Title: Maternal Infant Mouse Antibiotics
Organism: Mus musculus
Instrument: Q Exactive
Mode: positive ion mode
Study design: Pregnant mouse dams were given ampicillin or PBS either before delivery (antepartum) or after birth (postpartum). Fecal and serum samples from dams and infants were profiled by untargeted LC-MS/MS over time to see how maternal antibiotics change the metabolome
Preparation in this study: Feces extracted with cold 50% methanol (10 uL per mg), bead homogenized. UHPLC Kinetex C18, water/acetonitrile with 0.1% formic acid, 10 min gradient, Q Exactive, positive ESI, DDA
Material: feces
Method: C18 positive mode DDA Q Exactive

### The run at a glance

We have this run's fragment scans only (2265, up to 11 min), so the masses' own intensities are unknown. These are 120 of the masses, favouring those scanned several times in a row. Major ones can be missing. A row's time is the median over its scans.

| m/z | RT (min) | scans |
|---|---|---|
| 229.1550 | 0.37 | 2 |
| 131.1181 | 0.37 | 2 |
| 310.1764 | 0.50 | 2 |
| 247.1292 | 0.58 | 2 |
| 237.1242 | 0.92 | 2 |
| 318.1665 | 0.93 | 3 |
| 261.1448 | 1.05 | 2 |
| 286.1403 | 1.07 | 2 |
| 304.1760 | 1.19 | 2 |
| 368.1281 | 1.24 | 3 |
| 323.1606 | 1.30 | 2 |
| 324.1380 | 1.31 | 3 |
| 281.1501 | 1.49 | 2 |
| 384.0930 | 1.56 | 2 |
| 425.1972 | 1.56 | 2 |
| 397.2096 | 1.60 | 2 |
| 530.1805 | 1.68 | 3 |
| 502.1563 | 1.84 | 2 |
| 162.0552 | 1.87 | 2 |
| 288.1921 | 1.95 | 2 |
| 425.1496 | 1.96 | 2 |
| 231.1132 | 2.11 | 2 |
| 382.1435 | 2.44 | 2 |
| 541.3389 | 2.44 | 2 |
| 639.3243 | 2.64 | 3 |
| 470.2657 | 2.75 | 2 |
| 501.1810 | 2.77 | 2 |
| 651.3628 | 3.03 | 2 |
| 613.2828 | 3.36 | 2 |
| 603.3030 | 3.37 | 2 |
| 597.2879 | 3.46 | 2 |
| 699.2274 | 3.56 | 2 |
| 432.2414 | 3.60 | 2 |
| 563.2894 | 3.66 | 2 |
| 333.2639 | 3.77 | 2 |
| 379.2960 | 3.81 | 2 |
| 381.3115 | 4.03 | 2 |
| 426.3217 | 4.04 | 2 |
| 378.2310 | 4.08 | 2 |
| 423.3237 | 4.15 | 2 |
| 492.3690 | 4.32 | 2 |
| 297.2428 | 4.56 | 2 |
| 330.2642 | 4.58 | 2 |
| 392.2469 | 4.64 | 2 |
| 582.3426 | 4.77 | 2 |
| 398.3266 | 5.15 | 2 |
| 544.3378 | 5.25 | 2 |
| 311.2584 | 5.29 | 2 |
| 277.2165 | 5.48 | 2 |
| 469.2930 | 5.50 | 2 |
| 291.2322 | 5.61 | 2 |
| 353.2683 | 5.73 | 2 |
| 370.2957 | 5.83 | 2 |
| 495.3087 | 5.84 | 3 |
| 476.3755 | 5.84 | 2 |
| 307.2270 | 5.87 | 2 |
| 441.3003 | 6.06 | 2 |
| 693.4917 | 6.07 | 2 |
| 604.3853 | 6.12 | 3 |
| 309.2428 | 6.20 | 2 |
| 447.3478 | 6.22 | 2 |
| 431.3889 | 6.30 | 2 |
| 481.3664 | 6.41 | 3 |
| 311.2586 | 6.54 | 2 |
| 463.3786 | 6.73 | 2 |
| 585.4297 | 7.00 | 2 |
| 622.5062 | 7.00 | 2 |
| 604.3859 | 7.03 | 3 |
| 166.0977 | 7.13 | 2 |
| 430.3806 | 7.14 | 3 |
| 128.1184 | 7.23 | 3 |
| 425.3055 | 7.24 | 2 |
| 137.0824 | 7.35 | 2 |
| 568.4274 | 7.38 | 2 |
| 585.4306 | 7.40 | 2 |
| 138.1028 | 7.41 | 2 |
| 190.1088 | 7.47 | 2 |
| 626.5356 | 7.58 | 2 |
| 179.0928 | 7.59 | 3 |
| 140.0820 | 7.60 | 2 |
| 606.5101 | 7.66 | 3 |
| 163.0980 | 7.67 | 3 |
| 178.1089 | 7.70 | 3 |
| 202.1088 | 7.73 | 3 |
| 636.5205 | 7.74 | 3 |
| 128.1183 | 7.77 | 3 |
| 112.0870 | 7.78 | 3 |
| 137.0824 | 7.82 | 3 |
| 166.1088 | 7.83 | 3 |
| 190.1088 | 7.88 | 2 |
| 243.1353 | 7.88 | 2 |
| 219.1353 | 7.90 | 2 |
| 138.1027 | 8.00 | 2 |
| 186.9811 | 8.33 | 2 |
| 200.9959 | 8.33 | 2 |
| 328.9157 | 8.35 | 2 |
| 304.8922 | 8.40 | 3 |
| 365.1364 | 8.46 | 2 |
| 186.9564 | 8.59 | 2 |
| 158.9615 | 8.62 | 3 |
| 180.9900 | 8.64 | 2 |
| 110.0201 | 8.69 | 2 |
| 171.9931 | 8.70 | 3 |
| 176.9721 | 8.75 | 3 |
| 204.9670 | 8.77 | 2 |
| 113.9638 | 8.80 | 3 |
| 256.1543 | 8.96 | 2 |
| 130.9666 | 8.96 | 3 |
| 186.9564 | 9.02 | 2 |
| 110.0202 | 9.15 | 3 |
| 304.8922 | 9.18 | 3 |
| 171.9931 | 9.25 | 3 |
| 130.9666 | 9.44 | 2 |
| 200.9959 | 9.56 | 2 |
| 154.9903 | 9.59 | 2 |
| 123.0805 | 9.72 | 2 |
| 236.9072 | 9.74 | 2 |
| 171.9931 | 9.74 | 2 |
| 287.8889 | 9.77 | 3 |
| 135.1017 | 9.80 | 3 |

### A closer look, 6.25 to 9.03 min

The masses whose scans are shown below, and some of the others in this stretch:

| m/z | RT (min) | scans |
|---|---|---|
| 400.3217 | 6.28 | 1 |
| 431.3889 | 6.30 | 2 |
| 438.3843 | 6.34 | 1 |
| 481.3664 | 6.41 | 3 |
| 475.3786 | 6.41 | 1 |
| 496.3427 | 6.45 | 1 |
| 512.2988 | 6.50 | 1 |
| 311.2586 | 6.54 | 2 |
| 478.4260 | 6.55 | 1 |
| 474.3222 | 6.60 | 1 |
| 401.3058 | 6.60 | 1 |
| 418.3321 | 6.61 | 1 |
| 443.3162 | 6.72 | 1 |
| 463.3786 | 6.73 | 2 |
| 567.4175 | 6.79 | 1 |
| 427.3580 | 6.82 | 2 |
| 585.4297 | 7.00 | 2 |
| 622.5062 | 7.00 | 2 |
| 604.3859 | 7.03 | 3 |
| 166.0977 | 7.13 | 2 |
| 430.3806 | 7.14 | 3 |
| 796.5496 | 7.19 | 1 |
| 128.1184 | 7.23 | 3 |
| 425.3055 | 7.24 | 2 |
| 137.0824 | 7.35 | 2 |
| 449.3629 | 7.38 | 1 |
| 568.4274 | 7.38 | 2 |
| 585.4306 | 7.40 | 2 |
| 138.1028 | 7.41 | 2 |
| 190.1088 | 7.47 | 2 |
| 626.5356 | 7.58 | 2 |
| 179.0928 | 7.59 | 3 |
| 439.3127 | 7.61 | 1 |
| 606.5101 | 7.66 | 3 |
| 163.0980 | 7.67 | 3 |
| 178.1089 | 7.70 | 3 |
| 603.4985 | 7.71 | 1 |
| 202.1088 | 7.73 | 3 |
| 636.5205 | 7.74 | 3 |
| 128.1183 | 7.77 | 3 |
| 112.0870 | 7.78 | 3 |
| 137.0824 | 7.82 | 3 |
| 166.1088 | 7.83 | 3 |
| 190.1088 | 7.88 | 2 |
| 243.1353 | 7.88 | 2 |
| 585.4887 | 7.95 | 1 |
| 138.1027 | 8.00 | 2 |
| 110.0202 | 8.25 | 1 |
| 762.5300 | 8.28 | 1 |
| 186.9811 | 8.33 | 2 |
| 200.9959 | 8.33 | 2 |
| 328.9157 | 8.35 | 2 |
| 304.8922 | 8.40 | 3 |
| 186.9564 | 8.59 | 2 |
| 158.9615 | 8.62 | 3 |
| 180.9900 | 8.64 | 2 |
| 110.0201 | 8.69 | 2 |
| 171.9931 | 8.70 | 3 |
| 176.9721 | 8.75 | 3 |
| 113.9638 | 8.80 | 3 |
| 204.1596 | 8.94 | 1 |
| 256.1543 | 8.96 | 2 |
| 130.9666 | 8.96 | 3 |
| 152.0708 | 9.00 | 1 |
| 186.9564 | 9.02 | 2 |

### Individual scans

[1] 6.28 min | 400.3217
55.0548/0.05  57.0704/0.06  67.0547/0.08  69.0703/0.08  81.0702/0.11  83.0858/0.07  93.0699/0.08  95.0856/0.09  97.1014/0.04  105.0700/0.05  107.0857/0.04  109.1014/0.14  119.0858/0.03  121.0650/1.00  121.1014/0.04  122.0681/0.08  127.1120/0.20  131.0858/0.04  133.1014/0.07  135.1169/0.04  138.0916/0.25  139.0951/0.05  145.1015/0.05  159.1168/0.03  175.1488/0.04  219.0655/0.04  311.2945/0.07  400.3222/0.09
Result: Ion formula C26H42NO2+; adduct and structure open.
Peak assignments: 55.0548 C4H7+; 57.0704 C4H9+; 67.0547 C5H7+; 69.0703 C5H9+; 81.0702 C6H9+; 83.0858 C6H11+; 93.0699 C7H9+; 95.0856 C7H11+; 97.1014 C7H13+; 105.0700 C8H9+; 109.1014 C8H13+; 121.0650 C8H9O+; 121.1014 C9H13+; 127.1120 C8H15O+; 133.1014 C10H13+; 135.1169 C10H15+; 138.0916 C8H12NO+; 145.1015 C11H13+; 175.1488 C13H19+; 311.2945 C20H39O2+ (C6H3N lost); 400.3222 C26H42NO2+ (precursor)

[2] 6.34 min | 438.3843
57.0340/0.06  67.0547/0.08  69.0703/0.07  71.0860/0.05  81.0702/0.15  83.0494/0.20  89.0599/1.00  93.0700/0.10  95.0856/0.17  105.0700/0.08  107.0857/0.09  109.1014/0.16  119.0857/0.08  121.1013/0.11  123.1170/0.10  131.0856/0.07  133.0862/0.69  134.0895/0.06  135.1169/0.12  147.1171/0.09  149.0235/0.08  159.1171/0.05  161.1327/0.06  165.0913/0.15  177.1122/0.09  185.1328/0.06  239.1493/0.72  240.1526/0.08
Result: Low-mass fragments fit 165.0913 C10H13O2+, 161.1327 C12H17+, 159.1171 C12H15+, 147.1171 C11H15+, 135.1169 C10H15+, 133.0862 C6H13O3+, 131.0856 C10H11+, 123.1170 C9H15+, 121.1013 C9H13+, 119.0857 C9H11+, 109.1014 C8H13+, 107.0857 C8H11+, 105.0700 C8H9+, 95.0856 C7H11+, 93.0700 C7H9+, 89.0599 C4H9O2+, 83.0494 C5H7O+, 81.0702 C6H9+, 71.0860 C5H11+, 69.0703 C5H9+, 67.0547 C5H7+, 57.0340 C3H5O+. Commonly read as 133.0862 (polyethylene glycol unit), 89.0599 (polyethylene glycol unit), though other structures fit.

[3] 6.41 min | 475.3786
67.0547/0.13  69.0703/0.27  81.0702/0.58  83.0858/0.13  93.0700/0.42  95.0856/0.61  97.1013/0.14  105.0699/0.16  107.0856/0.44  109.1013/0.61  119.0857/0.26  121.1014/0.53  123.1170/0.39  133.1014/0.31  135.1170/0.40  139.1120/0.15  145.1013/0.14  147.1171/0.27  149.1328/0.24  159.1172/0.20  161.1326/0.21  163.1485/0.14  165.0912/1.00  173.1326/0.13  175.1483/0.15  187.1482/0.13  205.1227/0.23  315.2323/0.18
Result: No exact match. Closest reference: Protopanaxadiol, CC(C)=CCCC(C)(O)C1CCC2(C)C1C(O)CC1C3(C)CCC(O)C(C)(C)C3CCC12C ([M+H-H2O]+ 443.3884), shifted by +31.9898 (+O2). That gives C30H51O4+. Likely change: two more oxygens. The scaffold is a hypothesis.
Peak assignments: 67.0547 C5H7+; 69.0703 C5H9+; 81.0702 C6H9+; 83.0858 C6H11+; 93.0700 C7H9+; 95.0856 C7H11+; 97.1013 C7H13+; 105.0699 C8H9+; 107.0856 C8H11+; 109.1013 C8H13+; 119.0857 C9H11+; 121.1014 C9H13+; 123.1170 C9H15+; 133.1014 C10H13+; 135.1170 C10H15+; 145.1013 C11H13+; 147.1171 C11H15+; 149.1328 C11H17+; 159.1172 C12H15+; 161.1326 C12H17+; 163.1485 C12H19+; 165.0912 C10H13O2+; 173.1326 C13H17+; 175.1483 C13H19+; 187.1482 C14H19+; 205.1227 C13H17O2+

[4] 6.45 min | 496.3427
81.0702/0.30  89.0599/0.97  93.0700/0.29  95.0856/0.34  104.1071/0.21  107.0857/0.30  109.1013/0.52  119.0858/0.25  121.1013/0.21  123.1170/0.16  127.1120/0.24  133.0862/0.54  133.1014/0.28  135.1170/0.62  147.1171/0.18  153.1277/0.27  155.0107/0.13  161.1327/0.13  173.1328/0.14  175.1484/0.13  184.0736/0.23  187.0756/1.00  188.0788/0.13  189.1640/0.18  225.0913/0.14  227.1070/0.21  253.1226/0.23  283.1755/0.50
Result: Ion formula C31H46NO4+; adduct and structure open.
Peak assignments: 81.0702 C6H9+; 93.0700 C7H9+; 95.0856 C7H11+; 107.0857 C8H11+; 109.1013 C8H13+; 119.0858 C9H11+; 121.1013 C9H13+; 123.1170 C9H15+; 127.1120 C8H15O+; 133.1014 C10H13+; 135.1170 C10H15+; 147.1171 C11H15+; 153.1277 C10H17O+; 161.1327 C12H17+; 173.1328 C13H17+; 175.1484 C13H19+; 187.0756 C12H11O2+; 189.1640 C14H21+; 225.0913 C15H13O2+; 227.1070 C15H15O2+; 253.1226 C17H17O2+

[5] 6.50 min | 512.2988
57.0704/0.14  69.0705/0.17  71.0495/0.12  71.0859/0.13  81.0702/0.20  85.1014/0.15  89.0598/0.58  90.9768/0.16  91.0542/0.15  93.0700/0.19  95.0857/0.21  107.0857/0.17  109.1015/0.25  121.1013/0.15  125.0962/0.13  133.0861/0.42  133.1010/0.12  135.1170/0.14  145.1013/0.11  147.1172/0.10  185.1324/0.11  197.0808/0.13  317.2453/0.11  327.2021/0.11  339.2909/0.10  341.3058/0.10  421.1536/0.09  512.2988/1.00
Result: Ion formula probably C23H47NO9P+. The call may need more than this one scan.
Peak assignments: 57.0704 C4H9+; 69.0705 C5H9+; 71.0495 C4H7O+; 71.0859 C5H11+; 81.0702 C6H9+; 85.1014 C6H13+; 89.0598 C4H9O2+; 91.0542 C7H7+; 93.0700 C7H9+; 95.0857 C7H11+; 107.0857 C8H11+; 109.1015 C8H13+; 121.1013 C9H13+; 125.0962 C8H13O+; 133.0861 C6H13O3+; 133.1010 C10H13+; 135.1170 C10H15+; 145.1013 C11H13+; 147.1172 C11H15+; 185.1324 C14H17+; 197.0808 C10H13O4+; 339.2909 C21H39O3+; 341.3058 C21H41O3+; 512.2988 C23H47NO9P+ (precursor)

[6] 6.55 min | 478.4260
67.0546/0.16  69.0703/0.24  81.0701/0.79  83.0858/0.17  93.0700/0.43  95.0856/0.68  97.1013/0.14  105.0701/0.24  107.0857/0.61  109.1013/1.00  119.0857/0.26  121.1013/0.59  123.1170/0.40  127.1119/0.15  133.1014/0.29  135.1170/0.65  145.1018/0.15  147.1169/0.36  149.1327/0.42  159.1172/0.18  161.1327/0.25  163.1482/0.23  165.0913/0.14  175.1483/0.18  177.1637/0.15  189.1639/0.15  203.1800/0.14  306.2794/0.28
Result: Ion formula C30H56NO3+; adduct and structure open.
Peak assignments: 67.0546 C5H7+; 69.0703 C5H9+; 81.0701 C6H9+; 83.0858 C6H11+; 93.0700 C7H9+; 95.0856 C7H11+; 97.1013 C7H13+; 105.0701 C8H9+; 107.0857 C8H11+; 109.1013 C8H13+; 119.0857 C9H11+; 121.1013 C9H13+; 123.1170 C9H15+; 127.1119 C8H15O+; 133.1014 C10H13+; 135.1170 C10H15+; 145.1018 C11H13+; 147.1169 C11H15+; 149.1327 C11H17+; 159.1172 C12H15+; 161.1327 C12H17+; 163.1482 C12H19+; 165.0913 C10H13O2+; 175.1483 C13H19+; 177.1637 C13H21+; 189.1639 C14H21+; 203.1800 C15H23+; 306.2794 C20H36NO+

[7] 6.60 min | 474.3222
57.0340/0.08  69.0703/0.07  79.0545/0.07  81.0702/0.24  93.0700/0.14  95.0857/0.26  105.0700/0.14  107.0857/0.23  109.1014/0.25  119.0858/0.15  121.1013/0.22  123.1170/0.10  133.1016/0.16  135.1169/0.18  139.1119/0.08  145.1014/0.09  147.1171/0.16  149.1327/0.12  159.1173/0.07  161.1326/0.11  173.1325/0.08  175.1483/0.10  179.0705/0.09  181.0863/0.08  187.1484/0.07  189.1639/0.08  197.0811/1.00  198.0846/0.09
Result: Ion formula C28H44NO5+; adduct and structure open.
Peak assignments: 57.0340 C3H5O+; 69.0703 C5H9+; 79.0545 C6H7+; 81.0702 C6H9+; 93.0700 C7H9+; 95.0857 C7H11+; 105.0700 C8H9+; 107.0857 C8H11+; 109.1014 C8H13+; 119.0858 C9H11+; 121.1013 C9H13+; 123.1170 C9H15+; 133.1016 C10H13+; 135.1169 C10H15+; 139.1119 C9H15O+; 145.1014 C11H13+; 147.1171 C11H15+; 149.1327 C11H17+; 159.1173 C12H15+; 161.1326 C12H17+; 173.1325 C13H17+; 175.1483 C13H19+; 179.0705 C10H11O3+; 181.0863 C10H13O3+; 187.1484 C14H19+; 189.1639 C14H21+; 197.0811 C10H13O4+

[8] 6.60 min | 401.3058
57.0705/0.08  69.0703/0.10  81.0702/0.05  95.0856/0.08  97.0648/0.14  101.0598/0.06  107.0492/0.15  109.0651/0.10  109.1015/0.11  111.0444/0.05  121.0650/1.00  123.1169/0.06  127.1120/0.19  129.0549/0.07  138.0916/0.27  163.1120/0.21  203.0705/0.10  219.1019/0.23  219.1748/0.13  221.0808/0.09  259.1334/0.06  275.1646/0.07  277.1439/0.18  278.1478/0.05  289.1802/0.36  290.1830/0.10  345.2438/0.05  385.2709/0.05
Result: Ion formula probably C26H41O3+.
Peak assignments: 57.0705 C4H9+; 69.0703 C5H9+; 81.0702 C6H9+; 95.0856 C7H11+; 97.0648 C6H9O+; 101.0598 C5H9O2+; 107.0492 C7H7O+; 109.0651 C7H9O+; 109.1015 C8H13+; 111.0444 C6H7O2+; 121.0650 C8H9O+; 123.1169 C9H15+; 127.1120 C8H15O+; 129.0549 C6H9O3+; 163.1120 C11H15O+; 203.0705 C12H11O3+; 219.1019 C13H15O3+; 219.1748 C15H23O+; 259.1334 C16H19O3+; 275.1646 C17H23O3+; 289.1802 C18H25O3+; 345.2438 C22H33O3+ (C4H8 lost)

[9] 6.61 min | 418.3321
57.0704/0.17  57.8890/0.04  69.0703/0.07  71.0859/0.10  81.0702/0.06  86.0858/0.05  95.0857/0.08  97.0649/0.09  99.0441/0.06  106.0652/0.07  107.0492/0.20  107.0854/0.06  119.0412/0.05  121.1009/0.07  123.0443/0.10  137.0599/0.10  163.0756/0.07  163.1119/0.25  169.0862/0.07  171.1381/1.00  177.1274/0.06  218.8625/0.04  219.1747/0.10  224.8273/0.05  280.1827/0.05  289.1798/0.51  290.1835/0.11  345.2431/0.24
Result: Ion formula C26H44NO3+; adduct and structure open.
Peak assignments: 57.0704 C4H9+; 69.0703 C5H9+; 71.0859 C5H11+; 81.0702 C6H9+; 95.0857 C7H11+; 97.0649 C6H9O+; 99.0441 C5H7O2+; 106.0652 C7H8N+; 107.0492 C7H7O+; 107.0854 C8H11+; 121.1009 C9H13+; 123.0443 C7H7O2+; 137.0599 C8H9O2+; 163.0756 C10H11O2+; 163.1119 C11H15O+; 169.0862 C9H13O3+; 171.1381 C10H19O2+; 177.1274 C12H17O+; 219.1747 C15H23O+; 289.1798 C18H25O3+; 345.2431 C22H33O3+ (C4H11N lost)

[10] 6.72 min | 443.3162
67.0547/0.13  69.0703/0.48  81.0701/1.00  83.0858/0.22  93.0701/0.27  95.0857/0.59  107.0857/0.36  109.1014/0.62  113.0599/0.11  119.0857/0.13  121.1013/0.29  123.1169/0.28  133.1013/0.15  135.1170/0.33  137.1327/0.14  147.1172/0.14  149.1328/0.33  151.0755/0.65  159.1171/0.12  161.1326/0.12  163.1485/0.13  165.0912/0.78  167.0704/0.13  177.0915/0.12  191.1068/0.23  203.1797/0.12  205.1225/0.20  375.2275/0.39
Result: Ion formula probably C28H43O4+. This ion alone may not settle the call.
Peak assignments: 67.0547 C5H7+; 69.0703 C5H9+; 81.0701 C6H9+; 83.0858 C6H11+; 93.0701 C7H9+; 95.0857 C7H11+; 107.0857 C8H11+; 109.1014 C8H13+; 113.0599 C6H9O2+; 119.0857 C9H11+; 121.1013 C9H13+; 123.1169 C9H15+; 133.1013 C10H13+; 135.1170 C10H15+; 137.1327 C10H17+; 147.1172 C11H15+; 149.1328 C11H17+; 151.0755 C9H11O2+; 159.1171 C12H15+; 161.1326 C12H17+; 163.1485 C12H19+; 165.0912 C10H13O2+; 167.0704 C9H11O3+; 177.0915 C11H13O2+; 191.1068 C12H15O2+; 203.1797 C15H23+; 205.1225 C13H17O2+

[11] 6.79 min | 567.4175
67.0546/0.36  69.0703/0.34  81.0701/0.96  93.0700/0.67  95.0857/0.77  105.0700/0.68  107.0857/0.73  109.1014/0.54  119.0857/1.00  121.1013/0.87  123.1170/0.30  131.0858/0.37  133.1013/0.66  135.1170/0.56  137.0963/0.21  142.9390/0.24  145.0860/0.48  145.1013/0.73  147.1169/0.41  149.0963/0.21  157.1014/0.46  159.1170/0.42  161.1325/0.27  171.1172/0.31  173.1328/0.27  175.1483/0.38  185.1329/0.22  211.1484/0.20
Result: Ion formula C40H55O2+; adduct and structure open. Likely class: Prenol lipids.
Peak assignments: 67.0546 C5H7+; 69.0703 C5H9+; 81.0701 C6H9+; 93.0700 C7H9+; 95.0857 C7H11+; 105.0700 C8H9+; 107.0857 C8H11+; 109.1014 C8H13+; 119.0857 C9H11+; 121.1013 C9H13+; 123.1170 C9H15+; 131.0858 C10H11+; 133.1013 C10H13+; 135.1170 C10H15+; 137.0963 C9H13O+; 145.1013 C11H13+; 147.1169 C11H15+; 149.0963 C10H13O+; 157.1014 C12H13+; 159.1170 C12H15+; 161.1325 C12H17+; 171.1172 C13H15+; 173.1328 C13H17+; 175.1483 C13H19+; 185.1329 C14H17+; 211.1484 C16H19+

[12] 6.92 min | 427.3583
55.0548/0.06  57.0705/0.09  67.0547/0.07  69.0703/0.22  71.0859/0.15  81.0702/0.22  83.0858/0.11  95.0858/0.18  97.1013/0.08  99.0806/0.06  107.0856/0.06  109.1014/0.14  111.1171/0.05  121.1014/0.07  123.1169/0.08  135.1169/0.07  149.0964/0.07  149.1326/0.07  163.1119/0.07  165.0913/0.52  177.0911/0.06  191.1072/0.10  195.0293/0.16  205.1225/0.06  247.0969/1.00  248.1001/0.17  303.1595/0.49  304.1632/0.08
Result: Ion formula C29H47O2+; adduct and structure open. A better scan would help confirm this. Much of the strong signal is not assigned to this ion.

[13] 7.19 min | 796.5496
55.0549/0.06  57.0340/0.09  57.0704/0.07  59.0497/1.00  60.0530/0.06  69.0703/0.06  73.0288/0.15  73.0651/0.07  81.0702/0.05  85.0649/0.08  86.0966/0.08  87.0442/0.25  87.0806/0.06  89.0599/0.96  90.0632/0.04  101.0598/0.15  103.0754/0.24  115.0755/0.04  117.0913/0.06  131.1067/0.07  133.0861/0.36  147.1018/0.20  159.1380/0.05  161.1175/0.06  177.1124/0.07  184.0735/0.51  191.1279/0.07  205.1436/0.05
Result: Ion formula probably C44H79NO9P+. The call may need more than this one scan.
Peak assignments: 55.0549 C4H7+; 57.0340 C3H5O+; 57.0704 C4H9+; 59.0497 C3H7O+; 69.0703 C5H9+; 73.0288 C3H5O2+; 73.0651 C4H9O+; 81.0702 C6H9+; 85.0649 C5H9O+; 86.0966 C5H12N+; 87.0442 C4H7O2+; 87.0806 C5H11O+; 101.0598 C5H9O2+; 103.0754 C5H11O2+; 115.0755 C6H11O2+; 117.0913 C6H13O2+; 131.1067 C7H15O2+; 147.1018 C7H15O3+; 159.1380 C9H19O2+; 161.1175 C8H17O3+; 184.0735 C5H15NO4P+; 191.1279 C9H19O4+; 205.1436 C10H21O4+

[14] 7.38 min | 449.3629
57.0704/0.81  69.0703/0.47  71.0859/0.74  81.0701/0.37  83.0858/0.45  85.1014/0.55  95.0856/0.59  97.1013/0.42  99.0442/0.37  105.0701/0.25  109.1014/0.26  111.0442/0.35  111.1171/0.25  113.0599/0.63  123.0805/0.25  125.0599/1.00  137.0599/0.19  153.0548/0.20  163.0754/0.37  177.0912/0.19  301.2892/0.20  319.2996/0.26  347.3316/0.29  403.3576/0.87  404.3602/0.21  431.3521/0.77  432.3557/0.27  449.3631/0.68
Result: Ion formula C28H49O4+; adduct and structure open.
Peak assignments: 57.0704 C4H9+; 69.0703 C5H9+; 71.0859 C5H11+; 81.0701 C6H9+; 83.0858 C6H11+; 85.1014 C6H13+; 95.0856 C7H11+; 97.1013 C7H13+; 99.0442 C5H7O2+; 105.0701 C8H9+; 109.1014 C8H13+; 111.0442 C6H7O2+; 111.1171 C8H15+; 113.0599 C6H9O2+; 123.0805 C8H11O+; 125.0599 C7H9O2+; 137.0599 C8H9O2+; 153.0548 C8H9O3+; 163.0754 C10H11O2+; 177.0912 C11H13O2+; 301.2892 C22H37+; 319.2996 C22H39O+; 347.3316 C24H43O+; 403.3576 C27H47O2+ (CH2O2 lost); 431.3521 C28H47O3+ (H2O lost); 449.3631 C28H49O4+ (precursor)

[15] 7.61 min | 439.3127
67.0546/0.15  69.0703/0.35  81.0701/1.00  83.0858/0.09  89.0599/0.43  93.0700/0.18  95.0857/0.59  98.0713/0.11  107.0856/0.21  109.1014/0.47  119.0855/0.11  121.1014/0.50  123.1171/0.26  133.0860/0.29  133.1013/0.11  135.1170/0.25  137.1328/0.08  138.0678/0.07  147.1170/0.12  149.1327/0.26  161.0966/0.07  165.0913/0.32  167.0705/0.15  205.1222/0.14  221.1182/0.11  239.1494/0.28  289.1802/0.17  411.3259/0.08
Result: Low-mass fragments fit 167.0705 C9H11O3+, 165.0913 C10H13O2+, 149.1327 C11H17+, 147.1170 C11H15+, 137.1328 C10H17+, 135.1170 C10H15+, 133.1013 C10H13+, 133.0860 C6H13O3+, 123.1171 C9H15+, 121.1014 C9H13+, 119.0855 C9H11+, 109.1014 C8H13+, 107.0856 C8H11+, 98.0713 C4H8N3+, 95.0857 C7H11+, 93.0700 C7H9+, 89.0599 C4H9O2+, 83.0858 C6H11+, 81.0701 C6H9+, 69.0703 C5H9+, 67.0546 C5H7+. Commonly read as 133.0860 (polyethylene glycol unit), 89.0599 (polyethylene glycol unit), though other structures fit.

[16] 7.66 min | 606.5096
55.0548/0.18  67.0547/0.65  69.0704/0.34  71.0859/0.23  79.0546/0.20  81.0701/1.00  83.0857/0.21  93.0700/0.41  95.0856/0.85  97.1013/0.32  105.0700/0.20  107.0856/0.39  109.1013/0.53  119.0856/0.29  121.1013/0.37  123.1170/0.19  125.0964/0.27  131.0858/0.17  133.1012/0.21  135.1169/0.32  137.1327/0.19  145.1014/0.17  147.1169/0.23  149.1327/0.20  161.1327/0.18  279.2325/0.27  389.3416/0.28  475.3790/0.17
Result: Ion C37H68NO5+, likely [M+NH4]+ of C37H64O5; structure open.
Peak assignments: 55.0548 C4H7+; 67.0547 C5H7+; 69.0704 C5H9+; 71.0859 C5H11+; 79.0546 C6H7+; 81.0701 C6H9+; 83.0857 C6H11+; 93.0700 C7H9+; 95.0856 C7H11+; 97.1013 C7H13+; 105.0700 C8H9+; 107.0856 C8H11+; 109.1013 C8H13+; 119.0856 C9H11+; 121.1013 C9H13+; 123.1170 C9H15+; 125.0964 C8H13O+; 131.0858 C10H11+; 133.1012 C10H13+; 135.1169 C10H15+; 137.1327 C10H17+; 145.1014 C11H13+; 147.1169 C11H15+; 149.1327 C11H17+; 161.1327 C12H17+; 279.2325 C18H31O2+; 389.3416 C26H45O2+; 475.3790 C30H51O4+

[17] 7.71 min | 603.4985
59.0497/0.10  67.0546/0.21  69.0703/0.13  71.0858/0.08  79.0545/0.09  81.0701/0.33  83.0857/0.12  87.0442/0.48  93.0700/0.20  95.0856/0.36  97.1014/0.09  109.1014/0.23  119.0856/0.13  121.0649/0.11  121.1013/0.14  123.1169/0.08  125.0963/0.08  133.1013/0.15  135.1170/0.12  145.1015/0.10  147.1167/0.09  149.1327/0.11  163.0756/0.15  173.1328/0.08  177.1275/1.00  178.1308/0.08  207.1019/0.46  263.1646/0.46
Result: Ion formula probably C38H67O5+. This ion alone may not settle the call.
Peak assignments: 59.0497 C3H7O+; 67.0546 C5H7+; 69.0703 C5H9+; 71.0858 C5H11+; 79.0545 C6H7+; 81.0701 C6H9+; 83.0857 C6H11+; 87.0442 C4H7O2+; 93.0700 C7H9+; 95.0856 C7H11+; 97.1014 C7H13+; 109.1014 C8H13+; 119.0856 C9H11+; 121.0649 C8H9O+; 121.1013 C9H13+; 123.1169 C9H15+; 125.0963 C8H13O+; 133.1013 C10H13+; 135.1170 C10H15+; 145.1015 C11H13+; 147.1167 C11H15+; 149.1327 C11H17+; 163.0756 C10H11O2+; 173.1328 C13H17+; 177.1275 C12H17O+; 207.1019 C12H15O3+; 263.1646 C16H23O3+

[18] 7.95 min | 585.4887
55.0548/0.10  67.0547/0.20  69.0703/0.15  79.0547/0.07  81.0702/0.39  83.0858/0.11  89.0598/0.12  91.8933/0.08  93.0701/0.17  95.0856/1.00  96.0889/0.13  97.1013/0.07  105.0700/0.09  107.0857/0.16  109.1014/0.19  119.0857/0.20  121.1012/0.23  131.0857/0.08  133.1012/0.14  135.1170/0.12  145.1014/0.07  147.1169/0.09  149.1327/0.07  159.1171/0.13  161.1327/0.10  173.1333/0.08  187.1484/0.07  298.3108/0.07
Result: Ion C38H65O4+, likely [M+H-H2O]+ of C38H66O5; structure open.
Peak assignments: 55.0548 C4H7+; 67.0547 C5H7+; 69.0703 C5H9+; 79.0547 C6H7+; 81.0702 C6H9+; 83.0858 C6H11+; 93.0701 C7H9+; 95.0856 C7H11+; 97.1013 C7H13+; 105.0700 C8H9+; 107.0857 C8H11+; 109.1014 C8H13+; 119.0857 C9H11+; 121.1012 C9H13+; 131.0857 C10H11+; 133.1012 C10H13+; 135.1170 C10H15+; 145.1014 C11H13+; 147.1169 C11H15+; 149.1327 C11H17+; 159.1171 C12H15+; 161.1327 C12H17+; 173.1333 C13H17+; 187.1484 C14H19+

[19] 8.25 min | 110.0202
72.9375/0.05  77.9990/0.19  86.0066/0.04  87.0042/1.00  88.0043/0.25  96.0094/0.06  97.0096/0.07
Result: Reads as inorganic or metal-containing ion. A better scan would help confirm this.

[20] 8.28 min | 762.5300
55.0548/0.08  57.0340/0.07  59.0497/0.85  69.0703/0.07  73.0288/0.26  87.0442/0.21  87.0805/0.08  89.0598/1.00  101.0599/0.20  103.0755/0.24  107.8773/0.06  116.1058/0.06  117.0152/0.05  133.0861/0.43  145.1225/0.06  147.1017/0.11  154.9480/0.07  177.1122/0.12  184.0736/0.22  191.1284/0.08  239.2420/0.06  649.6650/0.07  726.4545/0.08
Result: Low-mass fragments fit 147.1017 C7H15O3+, 145.1225 C8H17O2+, 133.0861 C6H13O3+, 103.0755 C5H11O2+, 101.0599 C5H9O2+, 89.0598 C4H9O2+, 87.0805 C5H11O+, 87.0442 C4H7O2+, 73.0288 C3H5O2+, 69.0703 C5H9+, 59.0497 C3H7O+, 57.0340 C3H5O+, 55.0548 C4H7+. Commonly read as 133.0861 (polyethylene glycol unit), 89.0598 (polyethylene glycol unit), though other structures fit.

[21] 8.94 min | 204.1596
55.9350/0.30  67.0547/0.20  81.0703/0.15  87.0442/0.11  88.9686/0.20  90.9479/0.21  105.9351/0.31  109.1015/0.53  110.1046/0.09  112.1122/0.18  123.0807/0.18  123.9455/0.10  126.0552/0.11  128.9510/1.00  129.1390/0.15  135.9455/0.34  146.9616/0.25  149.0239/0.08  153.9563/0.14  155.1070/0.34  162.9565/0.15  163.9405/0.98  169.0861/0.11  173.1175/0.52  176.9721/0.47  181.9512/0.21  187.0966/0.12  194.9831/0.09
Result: Ion formula probably C10H22NO3+. The call may need more than this one scan. Much of the strong signal is not assigned to this ion.

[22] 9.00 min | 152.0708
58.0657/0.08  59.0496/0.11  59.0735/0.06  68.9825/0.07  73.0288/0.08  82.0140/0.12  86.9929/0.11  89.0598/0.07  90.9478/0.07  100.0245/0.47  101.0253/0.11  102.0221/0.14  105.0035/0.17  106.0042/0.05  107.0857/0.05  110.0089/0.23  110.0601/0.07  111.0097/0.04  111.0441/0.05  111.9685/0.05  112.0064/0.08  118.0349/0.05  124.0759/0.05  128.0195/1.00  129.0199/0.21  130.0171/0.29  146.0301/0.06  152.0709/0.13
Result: Ion formula C8H10NO2+; adduct and structure open. Much of the strong signal is not assigned to this ion.

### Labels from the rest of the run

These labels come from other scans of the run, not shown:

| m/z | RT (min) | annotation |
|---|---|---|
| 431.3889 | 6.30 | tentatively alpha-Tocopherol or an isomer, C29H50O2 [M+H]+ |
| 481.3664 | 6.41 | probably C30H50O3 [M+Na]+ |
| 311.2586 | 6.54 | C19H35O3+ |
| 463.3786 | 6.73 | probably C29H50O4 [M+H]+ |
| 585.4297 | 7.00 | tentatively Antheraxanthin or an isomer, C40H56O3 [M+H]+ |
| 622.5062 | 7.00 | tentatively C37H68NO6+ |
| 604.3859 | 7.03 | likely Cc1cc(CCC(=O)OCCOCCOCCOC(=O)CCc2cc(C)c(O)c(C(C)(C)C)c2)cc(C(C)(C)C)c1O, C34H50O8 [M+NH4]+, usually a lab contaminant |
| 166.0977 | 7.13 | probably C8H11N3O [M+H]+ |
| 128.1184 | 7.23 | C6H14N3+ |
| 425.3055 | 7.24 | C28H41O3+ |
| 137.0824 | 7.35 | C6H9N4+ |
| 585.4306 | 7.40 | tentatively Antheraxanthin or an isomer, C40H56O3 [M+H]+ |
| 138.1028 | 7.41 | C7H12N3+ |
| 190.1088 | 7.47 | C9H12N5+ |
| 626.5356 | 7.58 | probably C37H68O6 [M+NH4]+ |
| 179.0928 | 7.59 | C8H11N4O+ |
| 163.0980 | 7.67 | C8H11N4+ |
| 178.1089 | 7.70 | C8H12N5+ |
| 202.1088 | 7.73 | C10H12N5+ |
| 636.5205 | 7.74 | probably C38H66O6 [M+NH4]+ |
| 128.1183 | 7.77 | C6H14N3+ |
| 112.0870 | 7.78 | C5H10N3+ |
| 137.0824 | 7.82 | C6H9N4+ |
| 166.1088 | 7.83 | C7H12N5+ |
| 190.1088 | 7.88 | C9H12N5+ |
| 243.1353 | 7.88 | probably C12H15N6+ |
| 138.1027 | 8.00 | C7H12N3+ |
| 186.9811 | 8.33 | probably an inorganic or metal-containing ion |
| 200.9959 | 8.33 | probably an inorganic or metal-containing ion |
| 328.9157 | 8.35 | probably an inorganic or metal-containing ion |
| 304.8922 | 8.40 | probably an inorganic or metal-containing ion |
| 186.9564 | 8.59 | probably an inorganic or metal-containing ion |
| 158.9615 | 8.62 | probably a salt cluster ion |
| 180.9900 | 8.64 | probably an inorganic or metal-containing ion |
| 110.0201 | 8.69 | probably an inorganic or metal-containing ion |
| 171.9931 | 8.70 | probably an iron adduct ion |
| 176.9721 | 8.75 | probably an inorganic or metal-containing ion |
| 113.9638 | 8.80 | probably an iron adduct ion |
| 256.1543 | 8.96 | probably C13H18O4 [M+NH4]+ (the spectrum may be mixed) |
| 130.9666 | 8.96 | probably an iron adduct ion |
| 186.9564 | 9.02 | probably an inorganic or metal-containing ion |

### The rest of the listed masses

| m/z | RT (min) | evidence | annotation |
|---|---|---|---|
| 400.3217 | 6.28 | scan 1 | C26H42NO2+ |
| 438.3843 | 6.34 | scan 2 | unassigned |
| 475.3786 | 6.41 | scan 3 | C30H51O4+ |
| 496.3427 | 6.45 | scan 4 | C31H46NO4+ |
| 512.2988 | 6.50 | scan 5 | tentatively C23H47NO9P+ |
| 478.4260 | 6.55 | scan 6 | C30H56NO3+ |
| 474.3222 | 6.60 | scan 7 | C28H44NO5+ |
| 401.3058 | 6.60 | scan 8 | tentatively C26H41O3+ |
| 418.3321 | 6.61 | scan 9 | C26H44NO3+ |
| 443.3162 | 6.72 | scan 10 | tentatively C28H43O4+ |
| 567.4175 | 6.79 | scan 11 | C40H55O2+ |
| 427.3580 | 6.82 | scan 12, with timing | probably [M+H-2H2O]+ of the molecule that gives 463.3786 (C29H50O4) |
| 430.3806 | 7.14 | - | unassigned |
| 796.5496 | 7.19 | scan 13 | tentatively C44H79NO9P+ |
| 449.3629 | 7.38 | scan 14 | C28H49O4+ |
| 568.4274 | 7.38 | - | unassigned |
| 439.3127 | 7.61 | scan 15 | unassigned |
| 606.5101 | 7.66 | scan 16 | probably C37H64O5 [M+NH4]+ |
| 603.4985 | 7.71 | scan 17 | tentatively C38H67O5+ |
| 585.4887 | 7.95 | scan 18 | probably C38H66O5 [M+H-H2O]+ |
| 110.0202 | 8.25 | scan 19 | probably an inorganic or metal-containing ion |
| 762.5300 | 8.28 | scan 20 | unassigned |
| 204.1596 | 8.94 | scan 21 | tentatively C10H22NO3+ (the spectrum may be mixed) |
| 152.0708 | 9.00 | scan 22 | probably C8H10NO2+ (the spectrum may be mixed) |

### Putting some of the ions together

- At 6.73 min, 2 masses probably come from one molecule, C29H50O4: 463.3786 [M+H]+ and 427.3580 [M+H-2H2O]+.